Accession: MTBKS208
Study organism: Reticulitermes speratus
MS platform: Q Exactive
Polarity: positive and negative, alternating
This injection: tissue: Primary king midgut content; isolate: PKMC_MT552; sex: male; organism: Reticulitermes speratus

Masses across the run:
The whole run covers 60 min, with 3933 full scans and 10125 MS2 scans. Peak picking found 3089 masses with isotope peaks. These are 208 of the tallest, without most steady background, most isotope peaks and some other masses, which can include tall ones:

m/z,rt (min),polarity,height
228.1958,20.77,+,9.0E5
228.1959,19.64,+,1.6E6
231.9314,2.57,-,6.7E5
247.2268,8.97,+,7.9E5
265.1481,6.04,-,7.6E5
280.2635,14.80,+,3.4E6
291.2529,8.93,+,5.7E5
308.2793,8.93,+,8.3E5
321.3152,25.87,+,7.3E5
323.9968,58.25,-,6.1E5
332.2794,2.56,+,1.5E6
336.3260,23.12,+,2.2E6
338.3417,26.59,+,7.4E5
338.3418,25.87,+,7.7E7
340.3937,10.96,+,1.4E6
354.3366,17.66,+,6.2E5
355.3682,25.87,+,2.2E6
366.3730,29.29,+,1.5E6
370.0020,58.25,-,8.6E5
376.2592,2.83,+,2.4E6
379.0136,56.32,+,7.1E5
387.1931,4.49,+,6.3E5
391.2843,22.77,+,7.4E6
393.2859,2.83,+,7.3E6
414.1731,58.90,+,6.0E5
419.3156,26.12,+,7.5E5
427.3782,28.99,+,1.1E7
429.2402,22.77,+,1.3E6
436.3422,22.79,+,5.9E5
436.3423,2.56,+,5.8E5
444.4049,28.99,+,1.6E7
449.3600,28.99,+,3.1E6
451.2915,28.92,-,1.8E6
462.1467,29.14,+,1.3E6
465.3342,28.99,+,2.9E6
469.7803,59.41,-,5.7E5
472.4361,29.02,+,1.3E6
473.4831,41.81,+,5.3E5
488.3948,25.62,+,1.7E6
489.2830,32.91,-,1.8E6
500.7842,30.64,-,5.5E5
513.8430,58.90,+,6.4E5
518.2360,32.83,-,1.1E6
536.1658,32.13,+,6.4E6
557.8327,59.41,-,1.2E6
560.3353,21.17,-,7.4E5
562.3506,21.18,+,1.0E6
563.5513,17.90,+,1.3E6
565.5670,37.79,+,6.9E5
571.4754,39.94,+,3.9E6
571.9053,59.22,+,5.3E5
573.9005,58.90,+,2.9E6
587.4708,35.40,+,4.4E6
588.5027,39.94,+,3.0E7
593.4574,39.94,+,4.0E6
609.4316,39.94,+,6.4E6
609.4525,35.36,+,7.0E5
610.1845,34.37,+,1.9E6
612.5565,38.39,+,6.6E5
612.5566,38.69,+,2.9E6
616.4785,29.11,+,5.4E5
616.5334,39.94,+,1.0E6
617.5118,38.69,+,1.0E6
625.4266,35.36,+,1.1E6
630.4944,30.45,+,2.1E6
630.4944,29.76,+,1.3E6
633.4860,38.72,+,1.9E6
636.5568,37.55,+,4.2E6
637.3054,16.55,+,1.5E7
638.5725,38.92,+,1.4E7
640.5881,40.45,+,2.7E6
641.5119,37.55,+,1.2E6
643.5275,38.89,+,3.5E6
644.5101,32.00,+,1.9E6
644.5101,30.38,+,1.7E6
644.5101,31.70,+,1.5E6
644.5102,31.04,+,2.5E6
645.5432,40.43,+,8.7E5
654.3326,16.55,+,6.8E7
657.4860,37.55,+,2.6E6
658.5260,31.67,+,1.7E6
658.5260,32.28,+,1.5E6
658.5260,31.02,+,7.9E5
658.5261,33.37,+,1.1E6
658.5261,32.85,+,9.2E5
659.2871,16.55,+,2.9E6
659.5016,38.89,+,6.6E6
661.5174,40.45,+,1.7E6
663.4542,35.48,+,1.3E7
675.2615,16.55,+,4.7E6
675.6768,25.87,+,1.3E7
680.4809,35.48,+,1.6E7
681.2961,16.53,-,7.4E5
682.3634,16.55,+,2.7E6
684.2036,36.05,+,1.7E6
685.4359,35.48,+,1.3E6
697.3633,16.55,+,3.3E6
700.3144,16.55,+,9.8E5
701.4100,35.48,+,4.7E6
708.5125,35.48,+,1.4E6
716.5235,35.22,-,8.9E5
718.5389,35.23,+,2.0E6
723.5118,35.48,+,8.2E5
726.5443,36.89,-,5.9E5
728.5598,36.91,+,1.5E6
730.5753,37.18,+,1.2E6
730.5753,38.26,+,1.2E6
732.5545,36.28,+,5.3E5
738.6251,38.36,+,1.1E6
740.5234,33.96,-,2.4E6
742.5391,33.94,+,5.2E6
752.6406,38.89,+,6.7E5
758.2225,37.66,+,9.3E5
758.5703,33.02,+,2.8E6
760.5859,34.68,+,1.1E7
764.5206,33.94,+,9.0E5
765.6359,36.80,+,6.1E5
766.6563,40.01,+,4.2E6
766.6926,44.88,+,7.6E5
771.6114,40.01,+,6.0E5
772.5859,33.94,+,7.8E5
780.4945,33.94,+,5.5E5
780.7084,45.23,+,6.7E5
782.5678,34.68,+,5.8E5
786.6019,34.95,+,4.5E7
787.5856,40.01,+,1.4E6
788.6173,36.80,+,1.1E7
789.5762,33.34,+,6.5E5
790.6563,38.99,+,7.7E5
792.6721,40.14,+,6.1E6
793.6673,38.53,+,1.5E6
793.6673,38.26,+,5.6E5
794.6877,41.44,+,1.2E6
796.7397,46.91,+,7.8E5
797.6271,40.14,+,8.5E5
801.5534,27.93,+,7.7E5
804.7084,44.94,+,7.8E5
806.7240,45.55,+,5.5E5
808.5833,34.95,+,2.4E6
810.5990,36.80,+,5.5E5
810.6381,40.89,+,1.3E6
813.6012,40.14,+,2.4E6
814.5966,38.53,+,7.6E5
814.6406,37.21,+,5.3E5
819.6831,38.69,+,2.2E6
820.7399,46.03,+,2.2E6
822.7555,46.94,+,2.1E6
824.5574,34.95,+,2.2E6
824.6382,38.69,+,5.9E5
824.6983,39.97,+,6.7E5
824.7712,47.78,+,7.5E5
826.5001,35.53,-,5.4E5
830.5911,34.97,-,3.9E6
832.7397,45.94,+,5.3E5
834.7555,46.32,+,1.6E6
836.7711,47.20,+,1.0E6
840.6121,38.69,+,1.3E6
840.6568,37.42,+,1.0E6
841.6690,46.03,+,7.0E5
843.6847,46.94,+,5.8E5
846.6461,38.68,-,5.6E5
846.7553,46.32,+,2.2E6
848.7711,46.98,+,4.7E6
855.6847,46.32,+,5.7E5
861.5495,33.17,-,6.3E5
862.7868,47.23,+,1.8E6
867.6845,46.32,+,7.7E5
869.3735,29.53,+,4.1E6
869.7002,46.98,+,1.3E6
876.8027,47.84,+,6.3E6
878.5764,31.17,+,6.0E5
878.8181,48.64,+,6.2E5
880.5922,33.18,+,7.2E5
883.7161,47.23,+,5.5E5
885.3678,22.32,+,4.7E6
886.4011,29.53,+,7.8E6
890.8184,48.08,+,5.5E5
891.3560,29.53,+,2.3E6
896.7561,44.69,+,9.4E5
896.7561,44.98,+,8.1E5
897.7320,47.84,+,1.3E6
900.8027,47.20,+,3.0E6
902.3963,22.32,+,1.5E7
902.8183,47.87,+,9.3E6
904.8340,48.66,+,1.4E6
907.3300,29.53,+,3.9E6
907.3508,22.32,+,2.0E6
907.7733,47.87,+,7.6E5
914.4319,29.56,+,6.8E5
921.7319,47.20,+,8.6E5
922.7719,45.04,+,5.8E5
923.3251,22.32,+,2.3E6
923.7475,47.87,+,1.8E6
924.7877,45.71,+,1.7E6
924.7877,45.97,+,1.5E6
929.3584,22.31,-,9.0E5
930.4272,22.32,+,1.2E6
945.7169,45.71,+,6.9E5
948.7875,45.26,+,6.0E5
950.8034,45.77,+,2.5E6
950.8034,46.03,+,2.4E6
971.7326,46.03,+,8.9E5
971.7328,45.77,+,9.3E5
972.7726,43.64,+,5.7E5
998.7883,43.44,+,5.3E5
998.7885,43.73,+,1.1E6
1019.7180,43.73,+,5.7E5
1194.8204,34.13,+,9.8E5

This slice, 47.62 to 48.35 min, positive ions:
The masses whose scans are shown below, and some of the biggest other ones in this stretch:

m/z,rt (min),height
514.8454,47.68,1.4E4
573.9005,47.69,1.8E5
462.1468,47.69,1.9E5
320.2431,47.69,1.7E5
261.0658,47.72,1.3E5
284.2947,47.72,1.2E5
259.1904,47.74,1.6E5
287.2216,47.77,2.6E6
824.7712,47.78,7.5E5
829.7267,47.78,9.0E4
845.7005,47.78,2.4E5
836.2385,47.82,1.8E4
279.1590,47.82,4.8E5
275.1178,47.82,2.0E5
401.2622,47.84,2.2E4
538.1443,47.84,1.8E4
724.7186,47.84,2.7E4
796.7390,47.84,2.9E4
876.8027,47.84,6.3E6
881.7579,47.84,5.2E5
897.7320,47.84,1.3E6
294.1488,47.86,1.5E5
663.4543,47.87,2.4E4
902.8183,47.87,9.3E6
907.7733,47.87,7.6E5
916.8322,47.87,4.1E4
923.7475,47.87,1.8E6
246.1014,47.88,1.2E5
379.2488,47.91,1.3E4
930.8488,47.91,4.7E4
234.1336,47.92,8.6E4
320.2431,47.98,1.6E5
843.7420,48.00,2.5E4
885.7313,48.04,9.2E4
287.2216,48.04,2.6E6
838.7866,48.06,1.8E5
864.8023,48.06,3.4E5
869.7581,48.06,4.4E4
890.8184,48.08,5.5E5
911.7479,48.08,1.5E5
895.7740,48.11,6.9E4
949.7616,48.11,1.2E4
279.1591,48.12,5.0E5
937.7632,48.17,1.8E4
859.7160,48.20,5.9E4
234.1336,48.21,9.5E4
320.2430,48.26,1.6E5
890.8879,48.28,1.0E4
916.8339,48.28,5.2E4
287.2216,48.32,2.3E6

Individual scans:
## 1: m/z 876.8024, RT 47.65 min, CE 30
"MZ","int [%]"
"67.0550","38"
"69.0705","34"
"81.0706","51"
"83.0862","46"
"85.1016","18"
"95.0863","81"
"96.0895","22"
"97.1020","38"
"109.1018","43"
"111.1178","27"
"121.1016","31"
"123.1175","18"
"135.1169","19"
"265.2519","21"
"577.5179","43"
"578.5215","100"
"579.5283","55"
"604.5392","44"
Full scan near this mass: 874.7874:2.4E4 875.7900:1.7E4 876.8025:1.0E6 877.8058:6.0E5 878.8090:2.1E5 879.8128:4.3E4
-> Level 3: TG 52:2 | C55H102O6 | [M+NH4]+.
Assigned peaks:
- m/z 67.0550 C5H7+
- m/z 69.0705 C5H9+
- m/z 81.0706 C6H9+
- m/z 83.0862 C6H11+
- m/z 85.1016 C6H13+
- m/z 95.0863 C7H11+
- m/z 97.1020 C7H13+
- m/z 109.1018 C8H13+
- m/z 111.1178 C8H15+
- m/z 121.1016 C9H13+
- m/z 123.1175 C9H15+
- m/z 135.1169 C10H15+

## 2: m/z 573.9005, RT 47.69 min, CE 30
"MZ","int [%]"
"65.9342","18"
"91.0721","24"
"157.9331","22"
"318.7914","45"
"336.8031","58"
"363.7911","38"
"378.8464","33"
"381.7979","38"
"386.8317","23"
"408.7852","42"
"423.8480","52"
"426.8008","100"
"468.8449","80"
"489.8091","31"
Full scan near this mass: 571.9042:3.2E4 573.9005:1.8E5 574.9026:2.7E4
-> Likely inorganic or metal-containing ion.

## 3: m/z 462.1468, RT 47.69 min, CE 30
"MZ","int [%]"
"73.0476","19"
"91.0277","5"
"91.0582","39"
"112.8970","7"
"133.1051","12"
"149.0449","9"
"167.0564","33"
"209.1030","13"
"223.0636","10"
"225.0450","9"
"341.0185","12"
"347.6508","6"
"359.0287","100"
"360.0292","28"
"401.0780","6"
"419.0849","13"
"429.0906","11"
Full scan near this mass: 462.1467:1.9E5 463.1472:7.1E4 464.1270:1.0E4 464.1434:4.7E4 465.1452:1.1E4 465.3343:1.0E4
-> Likely siloxane background ion.

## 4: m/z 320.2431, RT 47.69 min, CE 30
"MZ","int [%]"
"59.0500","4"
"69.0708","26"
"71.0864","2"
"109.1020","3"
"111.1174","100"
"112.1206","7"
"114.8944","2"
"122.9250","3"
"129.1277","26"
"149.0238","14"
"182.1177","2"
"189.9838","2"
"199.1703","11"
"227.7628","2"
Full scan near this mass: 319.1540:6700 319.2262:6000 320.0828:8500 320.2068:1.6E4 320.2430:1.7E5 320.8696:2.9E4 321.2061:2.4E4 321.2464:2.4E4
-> C16H34NO5+; most likely C16H30O5 as [M+NH4]+. No structure assigned.
Assigned peaks:
- m/z 59.0500 C3H7O+
- m/z 69.0708 C5H9+
- m/z 111.1174 C8H15+
- m/z 129.1277 C8H17O+ (loss of C8H17NO4)
- m/z 199.1703 C12H23O2+ (loss of C4H11NO3)

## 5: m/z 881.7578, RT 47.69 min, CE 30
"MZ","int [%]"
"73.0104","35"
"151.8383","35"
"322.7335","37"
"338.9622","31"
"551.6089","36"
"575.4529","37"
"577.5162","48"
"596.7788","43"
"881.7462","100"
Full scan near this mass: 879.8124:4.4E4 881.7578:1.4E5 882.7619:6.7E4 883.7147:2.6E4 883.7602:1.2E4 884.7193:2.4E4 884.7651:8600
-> Appears at about the same time as scan 1, and together they fit one molecule, C55H102O6, as [M+NH4]+ there and [M+Na]+ here. So this ion is probably C55H102NaO6+.

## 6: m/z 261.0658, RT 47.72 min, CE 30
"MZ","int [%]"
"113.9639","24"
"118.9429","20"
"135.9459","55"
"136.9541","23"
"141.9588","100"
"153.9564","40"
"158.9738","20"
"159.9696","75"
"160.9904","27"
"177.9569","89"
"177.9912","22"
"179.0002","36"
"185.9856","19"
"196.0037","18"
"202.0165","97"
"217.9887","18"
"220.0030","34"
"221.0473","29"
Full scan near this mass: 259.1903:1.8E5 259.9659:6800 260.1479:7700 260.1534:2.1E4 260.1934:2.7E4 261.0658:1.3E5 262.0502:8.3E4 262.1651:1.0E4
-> Reads as iron adduct ion (FeC9H19NO4+).

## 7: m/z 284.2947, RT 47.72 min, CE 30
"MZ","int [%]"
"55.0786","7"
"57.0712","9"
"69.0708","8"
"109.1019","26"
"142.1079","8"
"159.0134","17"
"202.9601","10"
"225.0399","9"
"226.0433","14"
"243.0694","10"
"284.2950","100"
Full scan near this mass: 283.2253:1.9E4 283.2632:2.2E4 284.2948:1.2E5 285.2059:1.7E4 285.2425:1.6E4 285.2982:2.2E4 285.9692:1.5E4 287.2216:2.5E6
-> Ion formula probably C18H38NO+.

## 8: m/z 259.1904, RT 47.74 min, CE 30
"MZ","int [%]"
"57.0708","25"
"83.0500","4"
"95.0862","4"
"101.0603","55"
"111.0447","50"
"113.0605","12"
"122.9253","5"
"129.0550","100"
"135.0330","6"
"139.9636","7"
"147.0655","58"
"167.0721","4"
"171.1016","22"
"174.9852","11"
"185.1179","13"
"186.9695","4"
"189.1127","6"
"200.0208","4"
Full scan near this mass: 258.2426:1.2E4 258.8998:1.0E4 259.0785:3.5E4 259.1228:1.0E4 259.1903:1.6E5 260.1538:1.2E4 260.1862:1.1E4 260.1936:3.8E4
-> [M+H]+ of C14H26O4. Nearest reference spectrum dibutyladipate, CCCCOC(=O)CCCCC(=O)OCCCC; the fit is partial, so an isomer is as likely.
Assigned peaks:
- m/z 83.0500 C5H7O+ (loss of C9H20O3)
- m/z 101.0603 C5H9O2+ (loss of C9H18O2)
- m/z 111.0447 C6H7O2+
- m/z 129.0550 C6H9O3+ (loss of C8H18O)
- m/z 147.0655 C6H11O4+ (loss of C8H16)
- m/z 185.1179 C10H17O3+ (loss of C4H10O)

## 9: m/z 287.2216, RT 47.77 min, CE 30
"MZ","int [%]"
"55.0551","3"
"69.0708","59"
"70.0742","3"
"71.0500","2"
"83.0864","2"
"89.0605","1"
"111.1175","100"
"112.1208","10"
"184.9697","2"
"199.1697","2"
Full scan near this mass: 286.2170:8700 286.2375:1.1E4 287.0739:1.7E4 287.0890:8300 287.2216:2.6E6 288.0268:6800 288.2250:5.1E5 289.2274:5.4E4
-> 2,2,4-Trimethyl-1,3-pentadienol diisobutyrate, C16H30O4, [M+H]+, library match (level 2). SMILES CC(C)C(=O)OCC(C)(C)C(OC(=O)C(C)C)C(C)C No standard was run, so an isomer is possible.
Assigned peaks:
- m/z 55.0551 C4H7+
- m/z 69.0708 C5H9+
- m/z 71.0500 C4H7O+
- m/z 111.1175 C8H15+ (loss of C8H16O4)

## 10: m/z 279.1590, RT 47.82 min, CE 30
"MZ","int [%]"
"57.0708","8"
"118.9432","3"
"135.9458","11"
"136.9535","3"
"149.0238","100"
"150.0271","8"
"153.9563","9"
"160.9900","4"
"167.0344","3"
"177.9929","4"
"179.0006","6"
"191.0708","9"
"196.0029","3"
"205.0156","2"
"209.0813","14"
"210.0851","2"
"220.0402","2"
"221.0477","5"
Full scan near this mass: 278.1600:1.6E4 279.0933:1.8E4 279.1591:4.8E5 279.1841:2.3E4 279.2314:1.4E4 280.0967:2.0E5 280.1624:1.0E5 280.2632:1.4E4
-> C16H23O4+; most likely C16H22O4 as [M+H]+. No structure assigned.
Assigned peaks:
- m/z 57.0708 C4H9+
- m/z 149.0238 C8H5O3+ (loss of C8H18O)
- m/z 191.0708 C11H11O3+ (loss of C5H12O)
- m/z 209.0813 C11H13O4+ (loss of C5H10)

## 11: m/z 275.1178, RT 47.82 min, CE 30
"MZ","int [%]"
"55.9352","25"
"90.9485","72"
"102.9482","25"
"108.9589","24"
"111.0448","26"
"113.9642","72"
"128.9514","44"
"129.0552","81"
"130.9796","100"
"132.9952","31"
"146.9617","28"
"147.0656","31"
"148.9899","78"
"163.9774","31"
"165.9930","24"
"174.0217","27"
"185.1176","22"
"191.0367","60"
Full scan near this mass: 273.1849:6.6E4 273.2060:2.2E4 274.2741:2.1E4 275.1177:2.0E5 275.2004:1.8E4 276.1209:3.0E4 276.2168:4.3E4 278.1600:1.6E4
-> Reads as iron adduct ion (FeC11H25NO3+).

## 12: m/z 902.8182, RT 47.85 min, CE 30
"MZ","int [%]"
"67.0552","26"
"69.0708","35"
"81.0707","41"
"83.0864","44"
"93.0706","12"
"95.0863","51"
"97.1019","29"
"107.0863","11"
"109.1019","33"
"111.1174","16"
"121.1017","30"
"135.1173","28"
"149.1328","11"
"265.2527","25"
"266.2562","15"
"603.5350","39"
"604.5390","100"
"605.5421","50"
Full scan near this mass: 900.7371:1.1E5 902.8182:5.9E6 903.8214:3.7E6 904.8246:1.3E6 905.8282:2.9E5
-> triacylglycerol; TG 54:3; C57H104O6; [M+NH4]+. Only the total of carbons and double bonds is known.
Assigned peaks:
- m/z 67.0552 C5H7+
- m/z 69.0708 C5H9+
- m/z 81.0707 C6H9+
- m/z 83.0864 C6H11+
- m/z 93.0706 C7H9+
- m/z 95.0863 C7H11+
- m/z 97.1019 C7H13+
- m/z 107.0863 C8H11+
- m/z 109.1019 C8H13+
- m/z 111.1174 C8H15+
- m/z 121.1017 C9H13+
- m/z 135.1173 C10H15+
- m/z 149.1328 C11H17+
- m/z 265.2527 C18H33O+
- m/z 603.5350 C39H71O4+

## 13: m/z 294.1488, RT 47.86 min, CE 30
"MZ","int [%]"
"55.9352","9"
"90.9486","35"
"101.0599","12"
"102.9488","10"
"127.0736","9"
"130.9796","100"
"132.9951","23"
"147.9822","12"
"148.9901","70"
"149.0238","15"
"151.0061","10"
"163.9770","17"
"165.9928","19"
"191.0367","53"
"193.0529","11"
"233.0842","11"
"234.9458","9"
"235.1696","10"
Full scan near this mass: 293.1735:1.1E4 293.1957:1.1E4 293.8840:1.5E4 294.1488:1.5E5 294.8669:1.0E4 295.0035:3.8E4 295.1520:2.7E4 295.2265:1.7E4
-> Reads as iron adduct ion (FeC12H30O4+).

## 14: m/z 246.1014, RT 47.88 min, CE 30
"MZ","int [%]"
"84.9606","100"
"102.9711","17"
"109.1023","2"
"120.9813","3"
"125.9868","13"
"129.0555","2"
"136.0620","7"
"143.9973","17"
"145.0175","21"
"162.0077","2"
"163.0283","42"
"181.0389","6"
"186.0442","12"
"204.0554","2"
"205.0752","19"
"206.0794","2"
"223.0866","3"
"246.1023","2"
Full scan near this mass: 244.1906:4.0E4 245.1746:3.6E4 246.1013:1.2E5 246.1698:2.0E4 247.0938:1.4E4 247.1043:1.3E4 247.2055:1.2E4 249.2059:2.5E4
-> Reads as calcium adduct ion (CaC9H20NO4+).

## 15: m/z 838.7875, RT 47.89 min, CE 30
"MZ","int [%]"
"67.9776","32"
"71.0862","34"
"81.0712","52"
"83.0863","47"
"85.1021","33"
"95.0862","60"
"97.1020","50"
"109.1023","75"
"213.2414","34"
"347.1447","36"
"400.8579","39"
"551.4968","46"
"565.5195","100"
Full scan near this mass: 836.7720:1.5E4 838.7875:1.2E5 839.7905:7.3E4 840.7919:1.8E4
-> C52H104NO6+; most likely C52H100O6 as [M+NH4]+. No structure assigned. Likely class: Glycerolipids.
Assigned peaks:
- m/z 71.0862 C5H11+
- m/z 83.0863 C6H11+
- m/z 85.1021 C6H13+
- m/z 95.0862 C7H11+
- m/z 97.1020 C7H13+
- m/z 109.1023 C8H13+
- m/z 565.5195 C36H69O4+

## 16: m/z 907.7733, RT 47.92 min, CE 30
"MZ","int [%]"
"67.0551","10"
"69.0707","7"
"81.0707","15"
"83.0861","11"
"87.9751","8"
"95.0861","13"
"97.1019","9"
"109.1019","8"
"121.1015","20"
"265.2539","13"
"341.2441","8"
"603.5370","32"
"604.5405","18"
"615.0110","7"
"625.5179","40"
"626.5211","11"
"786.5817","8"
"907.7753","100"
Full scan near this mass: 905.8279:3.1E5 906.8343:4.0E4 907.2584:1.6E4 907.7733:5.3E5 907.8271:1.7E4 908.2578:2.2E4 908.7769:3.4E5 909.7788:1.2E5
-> Appears at about the same time as scan 12, and the two masses fit one molecule, C57H104O6, as [M+NH4]+ there and [M+Na]+ here. The ion is then C57H104NaO6+.
Assigned peaks:
- m/z 67.0551 C5H7+
- m/z 69.0707 C5H9+
- m/z 81.0707 C6H9+
- m/z 83.0861 C6H11+
- m/z 95.0861 C7H11+
- m/z 97.1019 C7H13+
- m/z 109.1019 C8H13+
- m/z 121.1015 C9H13+
- m/z 265.2539 C18H33O+
- m/z 603.5370 C39H71O4+
- m/z 625.5179 C39H70NaO4+
- m/z 907.7753 C57H104NaO6+ precursor

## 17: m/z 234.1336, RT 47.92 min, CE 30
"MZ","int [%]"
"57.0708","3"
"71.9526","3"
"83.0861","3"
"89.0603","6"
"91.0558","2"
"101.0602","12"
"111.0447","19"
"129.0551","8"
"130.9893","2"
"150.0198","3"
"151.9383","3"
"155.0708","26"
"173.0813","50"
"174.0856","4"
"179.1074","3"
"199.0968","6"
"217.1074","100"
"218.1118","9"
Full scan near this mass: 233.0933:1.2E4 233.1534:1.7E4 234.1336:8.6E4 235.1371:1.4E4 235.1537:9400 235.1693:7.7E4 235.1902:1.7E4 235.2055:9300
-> Ion formula C10H20NO5+; adduct and structure open.
Assigned peaks:
- m/z 89.0603 C4H9O2+ (loss of C6H11NO3)
- m/z 101.0602 C5H9O2+ (loss of C5H11NO3)
- m/z 111.0447 C6H7O2+
- m/z 129.0551 C6H9O3+ (loss of C4H11NO2)
- m/z 155.0708 C8H11O3+
- m/z 173.0813 C8H13O4+ (loss of C2H7NO)
- m/z 199.0968 C10H15O4+ (loss of H2O + NH3)
- m/z 217.1074 C10H17O5+ (loss of NH3)

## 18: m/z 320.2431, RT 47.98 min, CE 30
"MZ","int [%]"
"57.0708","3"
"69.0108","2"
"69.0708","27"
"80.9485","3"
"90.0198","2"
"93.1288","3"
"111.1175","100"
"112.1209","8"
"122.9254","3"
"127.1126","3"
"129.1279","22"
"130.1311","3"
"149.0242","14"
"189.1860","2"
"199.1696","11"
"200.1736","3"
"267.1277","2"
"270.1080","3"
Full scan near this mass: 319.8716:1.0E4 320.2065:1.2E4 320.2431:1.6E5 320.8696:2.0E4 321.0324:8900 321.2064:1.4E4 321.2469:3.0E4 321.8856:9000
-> C16H34NO5+; most likely C16H30O5 as [M+NH4]+. No structure assigned.
Assigned peaks:
- m/z 69.0708 C5H9+
- m/z 111.1175 C8H15+
- m/z 129.1279 C8H17O+ (loss of C8H17NO4)
- m/z 199.1696 C12H23O2+ (loss of C4H11NO3)

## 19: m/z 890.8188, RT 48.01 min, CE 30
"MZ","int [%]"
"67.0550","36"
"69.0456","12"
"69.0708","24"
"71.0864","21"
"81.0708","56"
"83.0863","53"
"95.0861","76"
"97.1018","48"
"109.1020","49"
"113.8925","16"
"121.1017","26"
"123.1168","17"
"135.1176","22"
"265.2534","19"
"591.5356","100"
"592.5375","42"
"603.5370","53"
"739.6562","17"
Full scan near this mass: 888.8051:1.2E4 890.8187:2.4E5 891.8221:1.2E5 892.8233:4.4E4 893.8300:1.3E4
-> triacylglycerol; TG 53:2; C56H104O6; [M+NH4]+. Sum composition; the individual chains are not resolved.
Assigned peaks:
- m/z 67.0550 C5H7+
- m/z 69.0708 C5H9+
- m/z 71.0864 C5H11+
- m/z 81.0708 C6H9+
- m/z 83.0863 C6H11+
- m/z 95.0861 C7H11+
- m/z 97.1018 C7H13+
- m/z 109.1020 C8H13+
- m/z 121.1017 C9H13+
- m/z 123.1168 C9H15+
- m/z 135.1176 C10H15+
- m/z 265.2534 C18H33O+
- m/z 591.5356 C38H71O4+
- m/z 603.5370 C39H71O4+

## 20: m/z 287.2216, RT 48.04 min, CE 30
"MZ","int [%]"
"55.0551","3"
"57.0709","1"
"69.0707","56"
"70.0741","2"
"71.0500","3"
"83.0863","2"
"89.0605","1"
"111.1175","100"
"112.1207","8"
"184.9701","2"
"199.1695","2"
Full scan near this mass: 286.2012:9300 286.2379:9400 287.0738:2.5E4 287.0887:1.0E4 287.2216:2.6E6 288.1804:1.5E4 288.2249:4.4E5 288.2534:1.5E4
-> 2,2,4-Trimethyl-1,3-pentadienol diisobutyrate, C16H30O4, [M+H]+, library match (level 2). SMILES CC(C)C(=O)OCC(C)(C)C(OC(=O)C(C)C)C(C)C.
Assigned peaks:
- m/z 55.0551 C4H7+
- m/z 69.0707 C5H9+
- m/z 71.0500 C4H7O+
- m/z 111.1175 C8H15+ (loss of C8H16O4)

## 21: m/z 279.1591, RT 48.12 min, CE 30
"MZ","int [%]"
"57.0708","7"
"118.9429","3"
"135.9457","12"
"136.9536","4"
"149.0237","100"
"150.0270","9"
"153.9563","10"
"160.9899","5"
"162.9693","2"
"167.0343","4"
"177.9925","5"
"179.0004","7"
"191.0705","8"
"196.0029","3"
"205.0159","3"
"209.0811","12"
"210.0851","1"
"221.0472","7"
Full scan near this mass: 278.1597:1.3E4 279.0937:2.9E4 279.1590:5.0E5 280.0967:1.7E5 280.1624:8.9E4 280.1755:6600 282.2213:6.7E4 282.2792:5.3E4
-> C16H23O4+; most likely C16H22O4 as [M+H]+. No structure assigned.
Assigned peaks:
- m/z 57.0708 C4H9+
- m/z 149.0237 C8H5O3+ (loss of C8H18O)
- m/z 191.0705 C11H11O3+ (loss of C5H12O)
- m/z 209.0811 C11H13O4+ (loss of C5H10)

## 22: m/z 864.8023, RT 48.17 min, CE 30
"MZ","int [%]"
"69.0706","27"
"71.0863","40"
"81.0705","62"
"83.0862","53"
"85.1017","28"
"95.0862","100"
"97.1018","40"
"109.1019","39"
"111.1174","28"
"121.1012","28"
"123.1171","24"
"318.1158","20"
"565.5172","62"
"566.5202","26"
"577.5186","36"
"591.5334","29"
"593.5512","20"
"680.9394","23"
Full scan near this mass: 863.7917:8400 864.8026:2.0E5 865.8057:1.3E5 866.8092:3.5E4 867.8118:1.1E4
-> C54H106NO6+; most likely C54H102O6 as [M+NH4]+. No structure assigned. Likely class: Glycerolipids.
Assigned peaks:
- m/z 69.0706 C5H9+
- m/z 71.0863 C5H11+
- m/z 81.0705 C6H9+
- m/z 83.0862 C6H11+
- m/z 85.1017 C6H13+
- m/z 95.0862 C7H11+
- m/z 97.1018 C7H13+
- m/z 109.1019 C8H13+
- m/z 111.1174 C8H15+
- m/z 121.1012 C9H13+
- m/z 123.1171 C9H15+
- m/z 593.5512 C38H73O4+

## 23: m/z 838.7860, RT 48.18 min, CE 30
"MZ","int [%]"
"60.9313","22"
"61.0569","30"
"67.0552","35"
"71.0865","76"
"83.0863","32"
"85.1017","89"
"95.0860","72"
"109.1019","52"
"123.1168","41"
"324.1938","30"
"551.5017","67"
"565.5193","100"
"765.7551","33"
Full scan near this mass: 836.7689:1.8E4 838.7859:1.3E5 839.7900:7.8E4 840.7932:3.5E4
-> Level 3: TG 49:0 | C52H100O6 | [M+NH4]+.
Assigned peaks:
- m/z 67.0552 C5H7+
- m/z 71.0865 C5H11+
- m/z 83.0863 C6H11+
- m/z 85.1017 C6H13+
- m/z 95.0860 C7H11+
- m/z 109.1019 C8H13+
- m/z 123.1168 C9H15+
- m/z 565.5193 C36H69O4+

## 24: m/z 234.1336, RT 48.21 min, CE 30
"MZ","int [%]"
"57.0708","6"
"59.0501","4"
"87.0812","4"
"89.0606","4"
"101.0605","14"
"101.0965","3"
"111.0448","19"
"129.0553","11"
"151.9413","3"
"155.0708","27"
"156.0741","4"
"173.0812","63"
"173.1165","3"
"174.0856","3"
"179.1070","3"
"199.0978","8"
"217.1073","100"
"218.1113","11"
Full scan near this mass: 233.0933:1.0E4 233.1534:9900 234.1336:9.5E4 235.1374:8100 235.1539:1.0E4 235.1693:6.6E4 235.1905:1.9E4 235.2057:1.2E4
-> Ion formula C10H20NO5+; adduct and structure open.
Assigned peaks:
- m/z 57.0708 C4H9+ (loss of C6H11NO5)
- m/z 101.0605 C5H9O2+ (loss of C5H11NO3)
- m/z 111.0448 C6H7O2+
- m/z 129.0553 C6H9O3+ (loss of C4H11NO2)
- m/z 155.0708 C8H11O3+
- m/z 173.0812 C8H13O4+ (loss of C2H7NO)
- m/z 199.0978 C10H15O4+ (loss of H2O + NH3)
- m/z 217.1073 C10H17O5+ (loss of NH3)

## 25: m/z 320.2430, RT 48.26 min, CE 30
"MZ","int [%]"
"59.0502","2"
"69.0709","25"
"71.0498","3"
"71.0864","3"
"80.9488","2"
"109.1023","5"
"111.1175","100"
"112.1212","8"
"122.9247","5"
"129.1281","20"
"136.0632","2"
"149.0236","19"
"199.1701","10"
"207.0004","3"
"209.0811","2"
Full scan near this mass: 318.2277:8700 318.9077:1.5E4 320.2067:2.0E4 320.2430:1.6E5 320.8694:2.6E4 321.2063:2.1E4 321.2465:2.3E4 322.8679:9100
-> C16H34NO5+; most likely C16H30O5 as [M+NH4]+. No structure assigned.
Assigned peaks:
- m/z 69.0709 C5H9+
- m/z 109.1023 C8H13+
- m/z 111.1175 C8H15+
- m/z 129.1281 C8H17O+ (loss of C8H17NO4)
- m/z 199.1701 C12H23O2+ (loss of C4H11NO3)

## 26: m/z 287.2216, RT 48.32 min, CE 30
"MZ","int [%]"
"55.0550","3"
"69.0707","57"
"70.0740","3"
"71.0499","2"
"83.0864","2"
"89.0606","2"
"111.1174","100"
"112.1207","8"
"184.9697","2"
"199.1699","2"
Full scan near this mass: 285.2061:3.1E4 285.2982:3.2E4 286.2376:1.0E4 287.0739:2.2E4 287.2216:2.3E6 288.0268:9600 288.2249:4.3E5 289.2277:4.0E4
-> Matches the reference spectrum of 2,2,4-Trimethyl-1,3-pentadienol diisobutyrate. Formula C16H30O4, ion [M+H]+, structure CC(C)C(=O)OCC(C)(C)C(OC(=O)C(C)C)C(C)C.
Assigned peaks:
- m/z 55.0550 C4H7+
- m/z 69.0707 C5H9+
- m/z 71.0499 C4H7O+
- m/z 111.1174 C8H15+ (loss of C8H16O4)

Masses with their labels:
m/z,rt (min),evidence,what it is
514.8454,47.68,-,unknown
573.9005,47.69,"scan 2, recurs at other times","probably an inorganic or metal-containing ion (perhaps background, or a peak's tail)"
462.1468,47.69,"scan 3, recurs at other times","probably a siloxane background ion (perhaps background, or a peak's tail)"
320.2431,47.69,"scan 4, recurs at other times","probably C16H30O5 [M+NH4]+ (perhaps background, or a peak's tail)"
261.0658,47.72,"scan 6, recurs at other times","probably an iron adduct ion (perhaps background, or a peak's tail)"
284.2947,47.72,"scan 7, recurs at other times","tentatively C18H38NO+ (perhaps background, or a peak's tail)"
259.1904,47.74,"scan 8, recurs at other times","tentatively dibutyladipate or an isomer, C14H26O4 [M+H]+, usually a lab contaminant (perhaps background, or a peak's tail)"
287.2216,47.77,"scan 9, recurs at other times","putatively 2,2,4-Trimethyl-1,3-pentadienol diisobutyrate, C16H30O4 [M+H]+, usually a lab contaminant (perhaps background, or a peak's tail)"
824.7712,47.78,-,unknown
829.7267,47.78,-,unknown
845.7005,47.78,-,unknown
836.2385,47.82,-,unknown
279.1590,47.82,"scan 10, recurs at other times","probably C16H22O4 [M+H]+ (perhaps background, or a peak's tail)"
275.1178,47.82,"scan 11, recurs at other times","probably an iron adduct ion (perhaps background, or a peak's tail)"
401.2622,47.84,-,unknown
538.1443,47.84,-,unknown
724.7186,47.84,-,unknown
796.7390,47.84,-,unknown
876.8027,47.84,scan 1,"TG 52:2, C55H102O6 [M+NH4]+"
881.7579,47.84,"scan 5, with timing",probably [M+Na]+ of the molecule that gives 876.8027 (TG 52:2)
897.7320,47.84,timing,probably [M+K]+ of the molecule that gives 876.8027 (TG 52:2)
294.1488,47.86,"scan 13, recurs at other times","probably an iron adduct ion (perhaps background, or a peak's tail)"
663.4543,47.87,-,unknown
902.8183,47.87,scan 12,"TG 54:3, C57H104O6 [M+NH4]+"
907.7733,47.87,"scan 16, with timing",probably [M+Na]+ of the molecule that gives 902.8183 (TG 54:3)
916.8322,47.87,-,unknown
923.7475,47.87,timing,probably [M+K]+ of the molecule that gives 902.8183 (TG 54:3)
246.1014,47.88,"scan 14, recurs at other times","probably a calcium adduct ion (perhaps background, or a peak's tail)"
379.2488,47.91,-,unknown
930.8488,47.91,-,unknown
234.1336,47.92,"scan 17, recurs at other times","C10H20NO5+ (perhaps background, or a peak's tail)"
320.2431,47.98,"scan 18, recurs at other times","probably C16H30O5 [M+NH4]+ (perhaps background, or a peak's tail)"
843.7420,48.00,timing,probably [M+Na]+ of the molecule that gives 838.7866 (TG 49:0)
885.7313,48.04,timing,probably [M+K]+ of the molecule that gives 864.8023 (C54H102O6)
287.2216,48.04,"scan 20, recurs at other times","putatively 2,2,4-Trimethyl-1,3-pentadienol diisobutyrate, C16H30O4 [M+H]+, usually a lab contaminant (perhaps background, or a peak's tail)"
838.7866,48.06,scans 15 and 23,"TG 49:0, C52H100O6 [M+NH4]+"
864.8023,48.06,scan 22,probably C54H102O6 [M+NH4]+
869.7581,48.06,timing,probably [M+Na]+ of the molecule that gives 864.8023 (C54H102O6)
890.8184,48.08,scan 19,"TG 53:2, C56H104O6 [M+NH4]+"
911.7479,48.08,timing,probably [M+K]+ of the molecule that gives 890.8184 (TG 53:2)
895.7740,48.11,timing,probably [M+Na]+ of the molecule that gives 890.8184 (TG 53:2)
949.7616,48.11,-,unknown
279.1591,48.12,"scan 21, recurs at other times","probably C16H22O4 [M+H]+ (perhaps background, or a peak's tail)"
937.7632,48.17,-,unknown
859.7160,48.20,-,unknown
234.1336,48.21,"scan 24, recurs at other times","C10H20NO5+ (perhaps background, or a peak's tail)"
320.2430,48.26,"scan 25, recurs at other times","probably C16H30O5 [M+NH4]+ (perhaps background, or a peak's tail)"
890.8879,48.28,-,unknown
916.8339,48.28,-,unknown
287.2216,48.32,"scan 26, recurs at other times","putatively 2,2,4-Trimethyl-1,3-pentadienol diisobutyrate, C16H30O4 [M+H]+, usually a lab contaminant (perhaps background, or a peak's tail)"

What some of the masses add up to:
- At 47.84 min, 3 masses probably come from one molecule, TG 52:2 (C55H102O6): 876.8027 [M+NH4]+, 881.7579 [M+Na]+ and 897.7320 [M+K]+.
- At 47.87 min, 3 masses probably come from one molecule, TG 54:3 (C57H104O6): 902.8183 [M+NH4]+, 907.7733 [M+Na]+ and 923.7475 [M+K]+.
- At 48.06 min, 2 masses probably come from one molecule, TG 49:0 (C52H100O6): 838.7866 [M+NH4]+ and 843.7420 [M+Na]+.
- At 48.06 min, 3 masses probably come from one molecule, C54H102O6: 864.8023 [M+NH4]+, 869.7581 [M+Na]+ and 885.7313 [M+K]+.
- At 48.08 min, 3 masses probably come from one molecule, TG 53:2 (C56H104O6): 890.8184 [M+NH4]+, 895.7740 [M+Na]+ and 911.7479 [M+K]+.